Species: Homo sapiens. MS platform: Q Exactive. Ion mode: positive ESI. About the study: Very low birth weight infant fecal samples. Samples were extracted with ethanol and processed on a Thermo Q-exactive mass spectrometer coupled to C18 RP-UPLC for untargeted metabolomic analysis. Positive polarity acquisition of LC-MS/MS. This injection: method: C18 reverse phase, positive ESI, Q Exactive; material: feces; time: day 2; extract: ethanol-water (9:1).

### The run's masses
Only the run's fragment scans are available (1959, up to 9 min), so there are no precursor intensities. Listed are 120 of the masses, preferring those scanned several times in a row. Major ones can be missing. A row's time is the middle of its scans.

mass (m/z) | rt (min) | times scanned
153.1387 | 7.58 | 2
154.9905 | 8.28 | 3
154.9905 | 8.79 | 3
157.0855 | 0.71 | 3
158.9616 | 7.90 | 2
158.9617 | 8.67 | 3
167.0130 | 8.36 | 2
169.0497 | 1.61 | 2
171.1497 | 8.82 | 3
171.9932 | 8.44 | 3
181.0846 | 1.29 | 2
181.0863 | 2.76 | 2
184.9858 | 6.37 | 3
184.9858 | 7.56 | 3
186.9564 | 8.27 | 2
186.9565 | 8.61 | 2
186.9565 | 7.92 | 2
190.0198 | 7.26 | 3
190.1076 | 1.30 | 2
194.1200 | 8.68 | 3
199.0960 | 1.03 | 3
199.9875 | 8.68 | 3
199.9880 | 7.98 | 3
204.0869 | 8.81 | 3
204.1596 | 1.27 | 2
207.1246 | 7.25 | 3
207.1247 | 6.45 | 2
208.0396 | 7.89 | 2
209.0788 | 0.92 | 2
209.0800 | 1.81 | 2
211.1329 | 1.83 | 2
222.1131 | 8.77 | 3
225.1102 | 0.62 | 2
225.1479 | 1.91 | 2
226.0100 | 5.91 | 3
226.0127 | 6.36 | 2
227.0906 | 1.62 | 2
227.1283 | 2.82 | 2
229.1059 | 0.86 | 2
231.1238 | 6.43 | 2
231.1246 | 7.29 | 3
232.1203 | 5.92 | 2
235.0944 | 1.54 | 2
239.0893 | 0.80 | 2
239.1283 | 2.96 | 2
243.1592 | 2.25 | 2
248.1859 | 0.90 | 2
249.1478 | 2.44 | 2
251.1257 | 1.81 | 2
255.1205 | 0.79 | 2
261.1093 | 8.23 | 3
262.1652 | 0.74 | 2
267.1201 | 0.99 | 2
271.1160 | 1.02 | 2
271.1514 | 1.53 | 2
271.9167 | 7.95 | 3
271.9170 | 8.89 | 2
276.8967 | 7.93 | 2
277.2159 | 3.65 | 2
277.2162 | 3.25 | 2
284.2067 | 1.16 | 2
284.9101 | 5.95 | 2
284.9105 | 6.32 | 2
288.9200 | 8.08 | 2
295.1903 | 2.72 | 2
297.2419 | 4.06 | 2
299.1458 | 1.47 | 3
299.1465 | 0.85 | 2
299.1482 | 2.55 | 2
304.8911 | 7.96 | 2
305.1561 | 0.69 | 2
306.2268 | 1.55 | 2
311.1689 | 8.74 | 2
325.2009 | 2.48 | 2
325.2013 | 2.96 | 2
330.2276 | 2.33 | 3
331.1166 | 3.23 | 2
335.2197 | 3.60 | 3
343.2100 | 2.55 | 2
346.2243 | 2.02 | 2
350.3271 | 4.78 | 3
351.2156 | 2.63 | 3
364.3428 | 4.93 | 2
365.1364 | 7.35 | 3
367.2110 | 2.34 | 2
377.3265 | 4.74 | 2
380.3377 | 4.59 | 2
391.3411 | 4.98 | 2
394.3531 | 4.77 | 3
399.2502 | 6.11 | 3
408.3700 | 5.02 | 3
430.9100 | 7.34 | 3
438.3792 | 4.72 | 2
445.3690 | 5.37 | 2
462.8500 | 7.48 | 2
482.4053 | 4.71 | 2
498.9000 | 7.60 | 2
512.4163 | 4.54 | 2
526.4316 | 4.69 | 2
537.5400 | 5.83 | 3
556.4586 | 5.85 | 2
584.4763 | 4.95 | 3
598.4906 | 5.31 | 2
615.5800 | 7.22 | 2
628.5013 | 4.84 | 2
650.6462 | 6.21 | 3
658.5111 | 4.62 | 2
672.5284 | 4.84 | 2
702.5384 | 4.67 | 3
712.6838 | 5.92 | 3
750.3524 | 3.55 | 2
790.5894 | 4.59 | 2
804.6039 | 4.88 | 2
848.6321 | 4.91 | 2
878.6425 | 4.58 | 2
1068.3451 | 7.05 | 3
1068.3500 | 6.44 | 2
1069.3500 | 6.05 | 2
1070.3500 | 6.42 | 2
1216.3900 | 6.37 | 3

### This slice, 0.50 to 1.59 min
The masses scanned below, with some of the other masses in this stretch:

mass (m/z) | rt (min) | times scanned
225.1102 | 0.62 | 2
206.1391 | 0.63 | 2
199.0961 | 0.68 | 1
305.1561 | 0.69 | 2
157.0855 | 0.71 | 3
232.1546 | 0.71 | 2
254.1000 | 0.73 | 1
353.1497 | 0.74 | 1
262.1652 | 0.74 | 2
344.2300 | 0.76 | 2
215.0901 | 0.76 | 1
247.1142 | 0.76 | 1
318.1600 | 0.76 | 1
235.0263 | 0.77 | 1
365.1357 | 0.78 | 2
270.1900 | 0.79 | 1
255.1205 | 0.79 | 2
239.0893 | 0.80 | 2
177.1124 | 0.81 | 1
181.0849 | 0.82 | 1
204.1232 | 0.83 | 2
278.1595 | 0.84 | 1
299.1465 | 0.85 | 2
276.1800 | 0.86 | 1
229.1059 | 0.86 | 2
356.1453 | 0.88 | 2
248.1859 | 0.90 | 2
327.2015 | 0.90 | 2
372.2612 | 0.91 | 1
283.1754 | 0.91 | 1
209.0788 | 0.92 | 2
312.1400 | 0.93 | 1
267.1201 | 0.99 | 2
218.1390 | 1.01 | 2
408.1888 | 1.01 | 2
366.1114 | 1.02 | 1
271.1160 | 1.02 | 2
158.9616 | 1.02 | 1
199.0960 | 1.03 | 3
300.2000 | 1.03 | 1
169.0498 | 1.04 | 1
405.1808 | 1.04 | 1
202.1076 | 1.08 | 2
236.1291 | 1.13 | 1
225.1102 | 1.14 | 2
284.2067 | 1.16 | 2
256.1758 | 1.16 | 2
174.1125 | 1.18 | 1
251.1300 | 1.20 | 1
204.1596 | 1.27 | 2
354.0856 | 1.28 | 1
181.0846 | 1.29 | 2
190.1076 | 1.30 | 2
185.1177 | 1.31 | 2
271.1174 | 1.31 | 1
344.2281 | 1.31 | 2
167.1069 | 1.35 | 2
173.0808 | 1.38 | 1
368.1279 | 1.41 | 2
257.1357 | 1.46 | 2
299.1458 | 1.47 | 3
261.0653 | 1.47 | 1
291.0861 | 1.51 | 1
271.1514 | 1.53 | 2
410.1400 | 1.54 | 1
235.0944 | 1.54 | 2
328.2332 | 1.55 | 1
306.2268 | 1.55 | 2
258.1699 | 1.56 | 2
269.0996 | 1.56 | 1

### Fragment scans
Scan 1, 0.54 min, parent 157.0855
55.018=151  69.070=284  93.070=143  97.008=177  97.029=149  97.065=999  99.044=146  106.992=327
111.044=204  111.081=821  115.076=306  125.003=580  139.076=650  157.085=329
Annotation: Ion formula C8H13O3+; adduct and structure open.
Peak formulas, by exact mass:
- 157.085 C8H13O3+ precursor
- 139.076 C8H11O2+ (loss of H2O)
- 115.076 C6H11O2+ (loss of C2H2O)
- 111.081 C7H11O+ (loss of CH2O2)
- 111.044 C6H7O2+ (loss of C2H6O)
- 99.044 C5H7O2+ (loss of C3H6O)
- 97.065 C6H9O+ (loss of C2H4O2)
- 97.029 C5H5O2+ (loss of C3H8O)
- 93.070 C7H9+ (loss of CH2O2 + H2O)
- 69.070 C5H9+ (loss of C3H4O3)
- 55.018 C3H3O+

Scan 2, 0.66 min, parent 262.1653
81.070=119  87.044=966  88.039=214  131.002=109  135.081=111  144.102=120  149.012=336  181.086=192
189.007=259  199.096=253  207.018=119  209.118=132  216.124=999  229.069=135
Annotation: Ion formula C12H24NO5+; adduct and structure open.
Peak formulas, by exact mass:
- 216.124 C10H18NO4+ (loss of C2H6O)
- 209.118 C12H17O3+ (loss of 2 H2O + NH3)
- 199.096 C10H15O4+
- 181.086 C10H13O3+
- 135.081 C9H11O+
- 87.044 C4H7O2+
- 81.070 C6H9+

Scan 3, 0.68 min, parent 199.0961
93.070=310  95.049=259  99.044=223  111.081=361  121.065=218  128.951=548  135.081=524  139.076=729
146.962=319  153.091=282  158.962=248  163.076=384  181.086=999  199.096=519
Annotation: Ion C10H15O4+, likely [M+H]+ of C10H14O4; structure open.
Peak formulas, by exact mass:
- 199.096 C10H15O4+ precursor
- 181.086 C10H13O3+ (loss of H2O)
- 163.076 C10H11O2+ (loss of 2 H2O)
- 153.091 C9H13O2+ (loss of CH2O2)
- 139.076 C8H11O2+ (loss of C2H4O2)
- 135.081 C9H11O+ (loss of CH2O2 + H2O)
- 121.065 C8H9O+ (loss of C2H6O3)
- 111.081 C7H11O+ (loss of C3H4O3)
- 99.044 C5H7O2+
- 95.049 C6H7O+
- 93.070 C7H9+
Structure candidates for C10H14O4 [M+H]+, most likely first:
- 1-(2-methyl-5-oxooxolan-2-yl)pentane-1,4-dione, CC(=O)CCC(=O)C1(C)CCC(=O)O1, p=0.35
- 2-(3-carboxy-2-hydroxypropyl)-3-methyl-2-cyclopentenone, CC1=C(CC(O)CC(=O)O)C(=O)CC1, p=0.06
- Stagonolide d, CC1OC(=O)CCC(O)C=CC2OC12, p=0.04
- something else, p=0.55

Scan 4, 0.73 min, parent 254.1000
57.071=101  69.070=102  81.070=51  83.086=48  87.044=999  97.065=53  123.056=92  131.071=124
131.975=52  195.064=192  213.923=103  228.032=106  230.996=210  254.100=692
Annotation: Best ion formula, uncertain: C10H17NNaO5+. This ion alone may not settle the call.
Peak formulas, by exact mass:
- 254.100 C10H17NNaO5+ precursor
- 195.064 C8H12NaO4+ (loss of C2H5NO)
- 131.071 C6H11O3+
- 97.065 C6H9O+
- 87.044 C4H7O2+
- 83.086 C6H11+
- 81.070 C6H9+
- 69.070 C5H9+
- 57.071 C4H9+

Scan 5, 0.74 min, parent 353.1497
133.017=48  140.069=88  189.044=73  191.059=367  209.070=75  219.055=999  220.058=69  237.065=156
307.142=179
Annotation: Formula candidates: C12H25N4O6S+, score 0.11. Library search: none.

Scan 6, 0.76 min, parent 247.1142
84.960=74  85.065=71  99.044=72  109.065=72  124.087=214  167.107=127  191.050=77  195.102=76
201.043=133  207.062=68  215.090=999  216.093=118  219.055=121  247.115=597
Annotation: Best ion formula, uncertain: C9H20NaO6+. This scan alone may not settle the call.
Peak formulas, by exact mass:
- 247.115 C9H20NaO6+ precursor
- 215.090 C8H16NaO5+ (loss of CH4O)
- 109.065 C7H9O+
- 99.044 C5H7O2+
- 85.065 C5H9O+

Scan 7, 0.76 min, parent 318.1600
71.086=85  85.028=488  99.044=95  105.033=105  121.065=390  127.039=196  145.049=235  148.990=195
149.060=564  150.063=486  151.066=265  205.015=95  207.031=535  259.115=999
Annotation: By mass alone: 85.028 C4H5O2+, 71.086 C5H11+. Formula: undetermined. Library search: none.

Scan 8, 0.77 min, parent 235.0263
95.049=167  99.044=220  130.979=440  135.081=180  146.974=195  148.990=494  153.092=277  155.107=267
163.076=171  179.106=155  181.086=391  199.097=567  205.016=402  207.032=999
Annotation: Neutral losses: CO to 207.032, CH2O to 205.016. Formula: undetermined. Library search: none.

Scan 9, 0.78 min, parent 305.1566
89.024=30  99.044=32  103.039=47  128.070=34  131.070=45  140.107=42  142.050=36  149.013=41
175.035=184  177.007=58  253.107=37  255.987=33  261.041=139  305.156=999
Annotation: Ion formula C12H26NaO7+; adduct and structure open. This ion alone may not settle the call.

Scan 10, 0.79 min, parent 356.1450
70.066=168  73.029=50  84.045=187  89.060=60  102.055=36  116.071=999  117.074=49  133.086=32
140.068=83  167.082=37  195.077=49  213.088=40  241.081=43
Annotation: Ion C15H22N3O7+, likely [M+H]+ of C15H21N3O7; structure open.
Peak formulas, by exact mass:
- 241.081 C10H13N2O5+
- 213.088 C9H13N2O4+
- 195.077 C9H11N2O3+
- 116.071 C5H10NO2+
- 89.060 C4H9O2+
- 84.045 C4H6NO+
- 73.029 C3H5O2+
- 70.066 C4H8N+
Structure candidates, most likely first:
- Glu-Glu-Pro, NC(CCC(=O)O)C(=O)NC(CCC(=O)O)C(=O)N1CCCC1C(=O)O as [M+H-H2O]+, p=0.18
- O=C(O)CCC(NC(=O)C1CCC(=O)N1)C(=O)N1CCCC1C(=O)O as [M+H]+ (in silico), p=0.13
- something else, p=0.69

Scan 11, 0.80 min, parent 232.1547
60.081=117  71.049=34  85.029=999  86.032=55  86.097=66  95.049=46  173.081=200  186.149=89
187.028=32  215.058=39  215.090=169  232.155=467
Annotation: acylcarnitine; CAR 4:0; C11H21NO4; [M+H]+.
Peak formulas, by exact mass:
- 232.155 C11H22NO4+ precursor
- 186.149 C10H20NO2+ (loss of CH2O2)
- 173.081 C8H13O4+ (loss of C3H9N)
- 95.049 C6H7O+
- 86.097 C5H12N+
- 85.029 C4H5O2+
- 60.081 C3H10N+

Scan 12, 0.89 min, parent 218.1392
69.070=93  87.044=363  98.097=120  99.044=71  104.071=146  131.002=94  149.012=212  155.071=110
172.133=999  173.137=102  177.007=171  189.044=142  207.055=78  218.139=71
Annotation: Ion formula C10H20NO4+; adduct and structure open. Likely class: Carboxylic acids and derivatives.
Peak formulas, by exact mass:
- 218.139 C10H20NO4+ precursor
- 172.133 C9H18NO2+ (loss of CH2O2)
- 155.071 C8H11O3+
- 104.071 C4H10NO2+
- 99.044 C5H7O2+
- 98.097 C6H12N+
- 87.044 C4H7O2+
- 69.070 C5H9+

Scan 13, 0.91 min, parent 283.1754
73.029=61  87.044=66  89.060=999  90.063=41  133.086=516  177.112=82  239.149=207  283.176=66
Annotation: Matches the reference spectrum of Hexaethylene glycol. Formula C12H26O7, ion [M+H]+, structure OCCOCCOCCOCCOCCOCCO.
Peak formulas, by exact mass:
- 283.176 C12H27O7+ precursor
- 239.149 C10H23O6+ (loss of C2H4O)
- 177.112 C8H17O4+ (*CCOCCOCCOCCO)
- 133.086 C6H13O3+ (*CCOCCOCCO)
- 89.060 C4H9O2+ (*CCOCCO)
- 87.044 C4H7O2+

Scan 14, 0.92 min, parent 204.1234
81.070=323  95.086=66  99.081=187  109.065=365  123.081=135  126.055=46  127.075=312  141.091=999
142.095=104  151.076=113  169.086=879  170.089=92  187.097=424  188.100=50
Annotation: Level 3: related to the [M+NH4]+ ion of gamma-Octanolactone, CCCCC1CCC(=O)O1, with +CO2 (+43.9898 Da). Ion C9H18NO4+, neutral C9H14O4. The scaffold is a hypothesis.
Peak formulas, by exact mass:
- 187.097 C9H15O4+ (loss of NH3)
- 169.086 C9H13O3+ (loss of H2O + NH3)
- 151.076 C9H11O2+ (loss of 2 H2O + NH3)
- 141.091 C8H13O2+ (loss of CH5NO2)
- 127.075 C7H11O2+ (loss of C2H7NO2)
- 81.070 C6H9+

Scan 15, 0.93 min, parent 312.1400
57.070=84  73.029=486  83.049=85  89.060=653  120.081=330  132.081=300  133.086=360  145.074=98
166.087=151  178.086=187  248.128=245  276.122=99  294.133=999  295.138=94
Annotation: By mass alone: 132.081 C9H10N+, 120.081 C8H10N+, 89.060 C4H9O2+, 73.029 C3H5O2+, 57.070 C4H9+. Formula candidates: C13H23NNaO6+, score 0.34. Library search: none.

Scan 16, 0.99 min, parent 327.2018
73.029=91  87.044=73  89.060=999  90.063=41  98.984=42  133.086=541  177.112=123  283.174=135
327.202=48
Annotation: Ion formula C14H31O8+; adduct and structure open. Likely class: Organooxygen compounds.
Peak formulas, by exact mass:
- 327.202 C14H31O8+ precursor
- 283.174 C12H27O7+ (loss of C2H4O)
- 177.112 C8H17O4+
- 133.086 C6H13O3+
- 89.060 C4H9O2+
- 87.044 C4H7O2+
- 73.029 C3H5O2+

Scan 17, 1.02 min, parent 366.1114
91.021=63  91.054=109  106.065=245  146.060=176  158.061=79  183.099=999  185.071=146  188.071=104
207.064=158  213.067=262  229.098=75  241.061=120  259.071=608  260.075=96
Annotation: Best ion formula, uncertain: C16H20N3O5S+.
Peak formulas, by exact mass:
- 259.071 C13H11N2O4+
- 241.061 C13H9N2O3+
- 229.098 C13H13N2O2+
- 213.067 C12H9N2O2+
- 207.064 C9H9N3O3+•
- 188.071 C11H10NO2+
- 185.071 C11H9N2O+
- 183.099 C8H13N3O2+•
- 158.061 C10H8NO+
- 146.060 C9H8NO+
- 106.065 C7H8N+
- 91.054 C7H7+
- 91.021 C3H7OS+

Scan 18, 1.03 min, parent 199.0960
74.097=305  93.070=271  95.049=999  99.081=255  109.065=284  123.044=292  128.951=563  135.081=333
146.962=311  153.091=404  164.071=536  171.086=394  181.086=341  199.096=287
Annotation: Ion C10H15O4+, likely [M+H]+ of C10H14O4; structure open.
Peak formulas, by exact mass:
- 199.096 C10H15O4+ precursor
- 181.086 C10H13O3+ (loss of H2O)
- 153.091 C9H13O2+ (loss of CH2O2)
- 135.081 C9H11O+ (loss of CH2O2 + H2O)
- 123.044 C7H7O2+ (loss of C3H8O2)
- 109.065 C7H9O+ (loss of C3H6O3)
- 99.081 C6H11O+
- 95.049 C6H7O+
- 93.070 C7H9+

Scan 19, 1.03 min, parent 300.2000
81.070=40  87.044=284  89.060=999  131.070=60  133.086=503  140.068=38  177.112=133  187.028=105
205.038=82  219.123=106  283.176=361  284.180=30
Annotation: Best structure, with high confidence: Hexaethylene glycol, OCCOCCOCCOCCOCCOCCO (C12H26O7, [M+NH4]+). Likely class: Organooxygen compounds.
Peak formulas, by exact mass:
- 283.176 C12H27O7+ (loss of NH3)
- 219.123 C10H19O5+
- 133.086 C6H13O3+ (*CCOCCOCCO)
- 131.070 C6H11O3+
- 89.060 C4H9O2+ (*CCOCCO)
- 87.044 C4H7O2+
Structure candidates for C12H26O7 [M+NH4]+, most likely first:
- Hexaethylene glycol, OCCOCCOCCOCCOCCOCCO, p=0.90
- something else, p=0.10

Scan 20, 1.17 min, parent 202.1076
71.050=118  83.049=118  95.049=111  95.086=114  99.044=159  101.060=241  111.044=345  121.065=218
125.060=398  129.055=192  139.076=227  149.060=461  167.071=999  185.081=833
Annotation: Ion formula C9H16NO4+; adduct and structure open.
Peak formulas, by exact mass:
- 185.081 C9H13O4+ (loss of NH3)
- 167.071 C9H11O3+ (loss of H2O + NH3)
- 149.060 C9H9O2+ (loss of 2 H2O + NH3)
- 139.076 C8H11O2+ (loss of CH5NO2)
- 129.055 C6H9O3+ (loss of C3H7NO)
- 125.060 C7H9O2+ (loss of C2H7NO2)
- 121.065 C8H9O+
- 111.044 C6H7O2+ (loss of C3H9NO2)
- 101.060 C5H9O2+
- 99.044 C5H7O2+
- 95.086 C7H11+
- 95.049 C6H7O+
- 83.049 C5H7O+
- 71.050 C4H7O+

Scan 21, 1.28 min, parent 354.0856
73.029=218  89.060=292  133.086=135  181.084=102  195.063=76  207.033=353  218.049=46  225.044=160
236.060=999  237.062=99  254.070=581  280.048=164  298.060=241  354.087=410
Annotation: Neutral losses: C5H7NO3 to 225.044. By mass alone: 89.060 C4H9O2+, 73.029 C3H5O2+. Formula: undetermined. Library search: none.

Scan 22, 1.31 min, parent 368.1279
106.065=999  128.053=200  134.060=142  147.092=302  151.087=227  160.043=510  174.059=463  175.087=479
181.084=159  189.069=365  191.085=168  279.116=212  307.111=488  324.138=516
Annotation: Ion C16H22N3O5S+, likely [M+H]+ of C16H21N3O5S; structure open. Likely class: Carboxylic acids and derivatives.
Peak formulas, by exact mass:
- 324.138 C15H22N3O3S+ (loss of CO2)
- 307.111 C15H19N2O3S+ (loss of CH3NO2)
- 279.116 C14H19N2O2S+ (loss of C2H3NO3)
- 181.084 C8H11N3O2+•
- 175.087 C10H11N2O+
- 174.059 C7H12NO2S+
- 160.043 C6H10NO2S+
- 151.087 C8H11N2O+
- 147.092 C9H11N2+
- 134.060 C8H8NO+
- 128.053 C6H10NS+
- 106.065 C7H8N+
Structure candidates for C16H21N3O5S [M+H]+, most likely first:
- CC1(C)SC(C(NC(=O)C(N)c2ccccc2)C(=O)O)NC1C(=O)O, p=0.51
- something else, p=0.49

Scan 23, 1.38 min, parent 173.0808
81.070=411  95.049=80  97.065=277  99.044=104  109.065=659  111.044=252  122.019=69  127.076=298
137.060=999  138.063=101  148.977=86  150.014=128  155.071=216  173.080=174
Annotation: Ion formula C8H13O4+; adduct and structure open.
Peak formulas, by exact mass:
- 173.080 C8H13O4+ precursor
- 155.071 C8H11O3+ (loss of H2O)
- 137.060 C8H9O2+ (loss of 2 H2O)
- 127.076 C7H11O2+ (loss of CH2O2)
- 111.044 C6H7O2+ (loss of C2H6O2)
- 109.065 C7H9O+ (loss of CH2O2 + H2O)
- 99.044 C5H7O2+ (loss of C3H6O2)
- 97.065 C6H9O+ (loss of C2H4O3)
- 95.049 C6H7O+ (loss of C2H6O3)
- 81.070 C6H9+ (loss of C2H4O4)

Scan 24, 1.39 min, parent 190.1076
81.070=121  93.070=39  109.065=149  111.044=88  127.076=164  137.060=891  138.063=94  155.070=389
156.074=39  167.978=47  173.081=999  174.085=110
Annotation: Ion formula C8H16NO4+; adduct and structure open.
Peak formulas, by exact mass:
- 173.081 C8H13O4+ (loss of NH3)
- 155.070 C8H11O3+ (loss of H2O + NH3)
- 137.060 C8H9O2+ (loss of 2 H2O + NH3)
- 127.076 C7H11O2+ (loss of CH5NO2)
- 111.044 C6H7O2+
- 109.065 C7H9O+
- 81.070 C6H9+

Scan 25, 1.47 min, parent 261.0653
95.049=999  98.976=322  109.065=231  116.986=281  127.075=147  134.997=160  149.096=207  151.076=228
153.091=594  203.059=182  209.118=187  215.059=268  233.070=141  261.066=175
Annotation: Likely calcium adduct ion: CaC9H17O6+.

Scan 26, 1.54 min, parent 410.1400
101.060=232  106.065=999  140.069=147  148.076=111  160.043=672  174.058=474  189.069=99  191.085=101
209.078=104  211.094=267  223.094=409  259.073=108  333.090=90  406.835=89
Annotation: Best ion formula, uncertain: C18H24N3O6S+. This scan alone may not settle the call.
Peak formulas, by exact mass:
- 333.090 C16H17N2O4S+ (loss of C2H7NO2)
- 259.073 C13H11N2O4+
- 223.094 C7H15N2O6+
- 211.094 C9H13N3O3+•
- 209.078 C6H13N2O6+
- 174.058 C7H12NO2S+
- 160.043 C6H10NO2S+
- 148.076 C9H10NO+
- 106.065 C7H8N+
- 101.060 C5H9O2+

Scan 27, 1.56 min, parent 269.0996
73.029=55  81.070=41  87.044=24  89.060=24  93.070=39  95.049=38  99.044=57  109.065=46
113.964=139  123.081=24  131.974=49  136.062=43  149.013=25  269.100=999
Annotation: Ion formula C11H18NaO6+; adduct and structure open. This ion alone may not settle the call.
Peak formulas, by exact mass:
- 269.100 C11H18NaO6+ precursor
- 123.081 C8H11O+
- 109.065 C7H9O+
- 99.044 C5H7O2+
- 95.049 C6H7O+
- 93.070 C7H9+
- 89.060 C4H9O2+
- 87.044 C4H7O2+
- 81.070 C6H9+
- 73.029 C3H5O2+

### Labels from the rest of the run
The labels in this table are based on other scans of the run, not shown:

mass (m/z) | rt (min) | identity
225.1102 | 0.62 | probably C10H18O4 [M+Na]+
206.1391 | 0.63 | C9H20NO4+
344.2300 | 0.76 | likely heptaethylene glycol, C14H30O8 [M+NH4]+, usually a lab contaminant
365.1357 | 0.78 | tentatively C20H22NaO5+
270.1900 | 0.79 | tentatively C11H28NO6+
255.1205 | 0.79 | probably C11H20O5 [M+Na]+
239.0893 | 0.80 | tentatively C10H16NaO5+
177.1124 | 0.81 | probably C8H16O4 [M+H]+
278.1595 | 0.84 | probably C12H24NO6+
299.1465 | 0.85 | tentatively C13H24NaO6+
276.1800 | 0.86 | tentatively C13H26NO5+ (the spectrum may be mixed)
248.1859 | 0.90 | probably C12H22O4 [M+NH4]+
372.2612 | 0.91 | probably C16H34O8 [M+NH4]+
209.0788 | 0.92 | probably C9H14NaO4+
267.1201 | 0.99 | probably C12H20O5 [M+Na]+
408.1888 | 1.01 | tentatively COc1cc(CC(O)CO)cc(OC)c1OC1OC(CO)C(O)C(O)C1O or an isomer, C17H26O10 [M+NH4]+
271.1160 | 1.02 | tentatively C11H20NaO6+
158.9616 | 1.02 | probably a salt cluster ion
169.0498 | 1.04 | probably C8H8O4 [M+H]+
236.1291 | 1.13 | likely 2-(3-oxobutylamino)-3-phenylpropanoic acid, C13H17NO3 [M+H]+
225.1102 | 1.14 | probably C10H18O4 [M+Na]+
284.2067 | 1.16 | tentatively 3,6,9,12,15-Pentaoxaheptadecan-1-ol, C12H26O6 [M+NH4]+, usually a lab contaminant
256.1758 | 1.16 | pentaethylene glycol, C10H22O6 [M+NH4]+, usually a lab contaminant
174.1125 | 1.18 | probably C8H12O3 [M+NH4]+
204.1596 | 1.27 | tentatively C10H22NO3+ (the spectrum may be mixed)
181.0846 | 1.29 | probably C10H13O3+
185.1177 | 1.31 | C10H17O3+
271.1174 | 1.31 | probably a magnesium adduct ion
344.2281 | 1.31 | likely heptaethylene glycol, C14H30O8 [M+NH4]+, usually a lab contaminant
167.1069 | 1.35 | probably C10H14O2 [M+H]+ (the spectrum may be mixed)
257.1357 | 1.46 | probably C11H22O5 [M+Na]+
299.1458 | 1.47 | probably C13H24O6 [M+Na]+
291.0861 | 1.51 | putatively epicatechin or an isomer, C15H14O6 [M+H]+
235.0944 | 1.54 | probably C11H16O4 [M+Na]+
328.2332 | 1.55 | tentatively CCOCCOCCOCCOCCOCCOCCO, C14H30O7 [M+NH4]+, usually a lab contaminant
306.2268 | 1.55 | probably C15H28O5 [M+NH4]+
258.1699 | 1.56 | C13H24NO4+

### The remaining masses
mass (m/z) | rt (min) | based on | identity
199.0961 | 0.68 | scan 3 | probably C10H14O4 [M+H]+
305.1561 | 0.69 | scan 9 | probably C12H26NaO7+
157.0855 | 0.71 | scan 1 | C8H13O3+
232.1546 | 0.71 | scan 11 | CAR 4:0, C11H21NO4 [M+H]+
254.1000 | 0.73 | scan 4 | tentatively C10H17NNaO5+
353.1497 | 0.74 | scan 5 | unknown
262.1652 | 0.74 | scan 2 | C12H24NO5+
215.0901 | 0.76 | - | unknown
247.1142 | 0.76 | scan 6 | tentatively C9H20NaO6+
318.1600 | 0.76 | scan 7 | unknown
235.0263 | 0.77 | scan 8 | unknown
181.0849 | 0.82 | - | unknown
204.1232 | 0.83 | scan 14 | probably C9H14O4 [M+NH4]+
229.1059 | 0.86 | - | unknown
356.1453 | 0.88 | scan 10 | probably C15H21N3O7 [M+H]+
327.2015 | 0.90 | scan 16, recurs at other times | C14H31O8+ (perhaps background, or a peak's tail)
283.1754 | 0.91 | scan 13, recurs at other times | putatively Hexaethylene glycol, C12H26O7 [M+H]+, usually a lab contaminant (perhaps background, or a peak's tail)
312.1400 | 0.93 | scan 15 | unknown
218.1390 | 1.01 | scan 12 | C10H20NO4+
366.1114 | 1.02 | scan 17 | tentatively C16H20N3O5S+
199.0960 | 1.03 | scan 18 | probably C10H14O4 [M+H]+
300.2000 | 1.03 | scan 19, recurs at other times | Hexaethylene glycol, C12H26O7 [M+NH4]+, usually a lab contaminant (perhaps background, or a peak's tail)
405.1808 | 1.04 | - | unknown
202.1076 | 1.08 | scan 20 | C9H16NO4+
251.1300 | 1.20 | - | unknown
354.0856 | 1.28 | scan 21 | unknown
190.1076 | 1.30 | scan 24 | C8H16NO4+
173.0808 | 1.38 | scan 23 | C8H13O4+
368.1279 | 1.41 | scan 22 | probably C16H21N3O5S [M+H]+
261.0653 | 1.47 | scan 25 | probably a calcium adduct ion
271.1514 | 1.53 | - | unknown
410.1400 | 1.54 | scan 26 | tentatively C18H24N3O6S+
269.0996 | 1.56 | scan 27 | probably C11H18NaO6+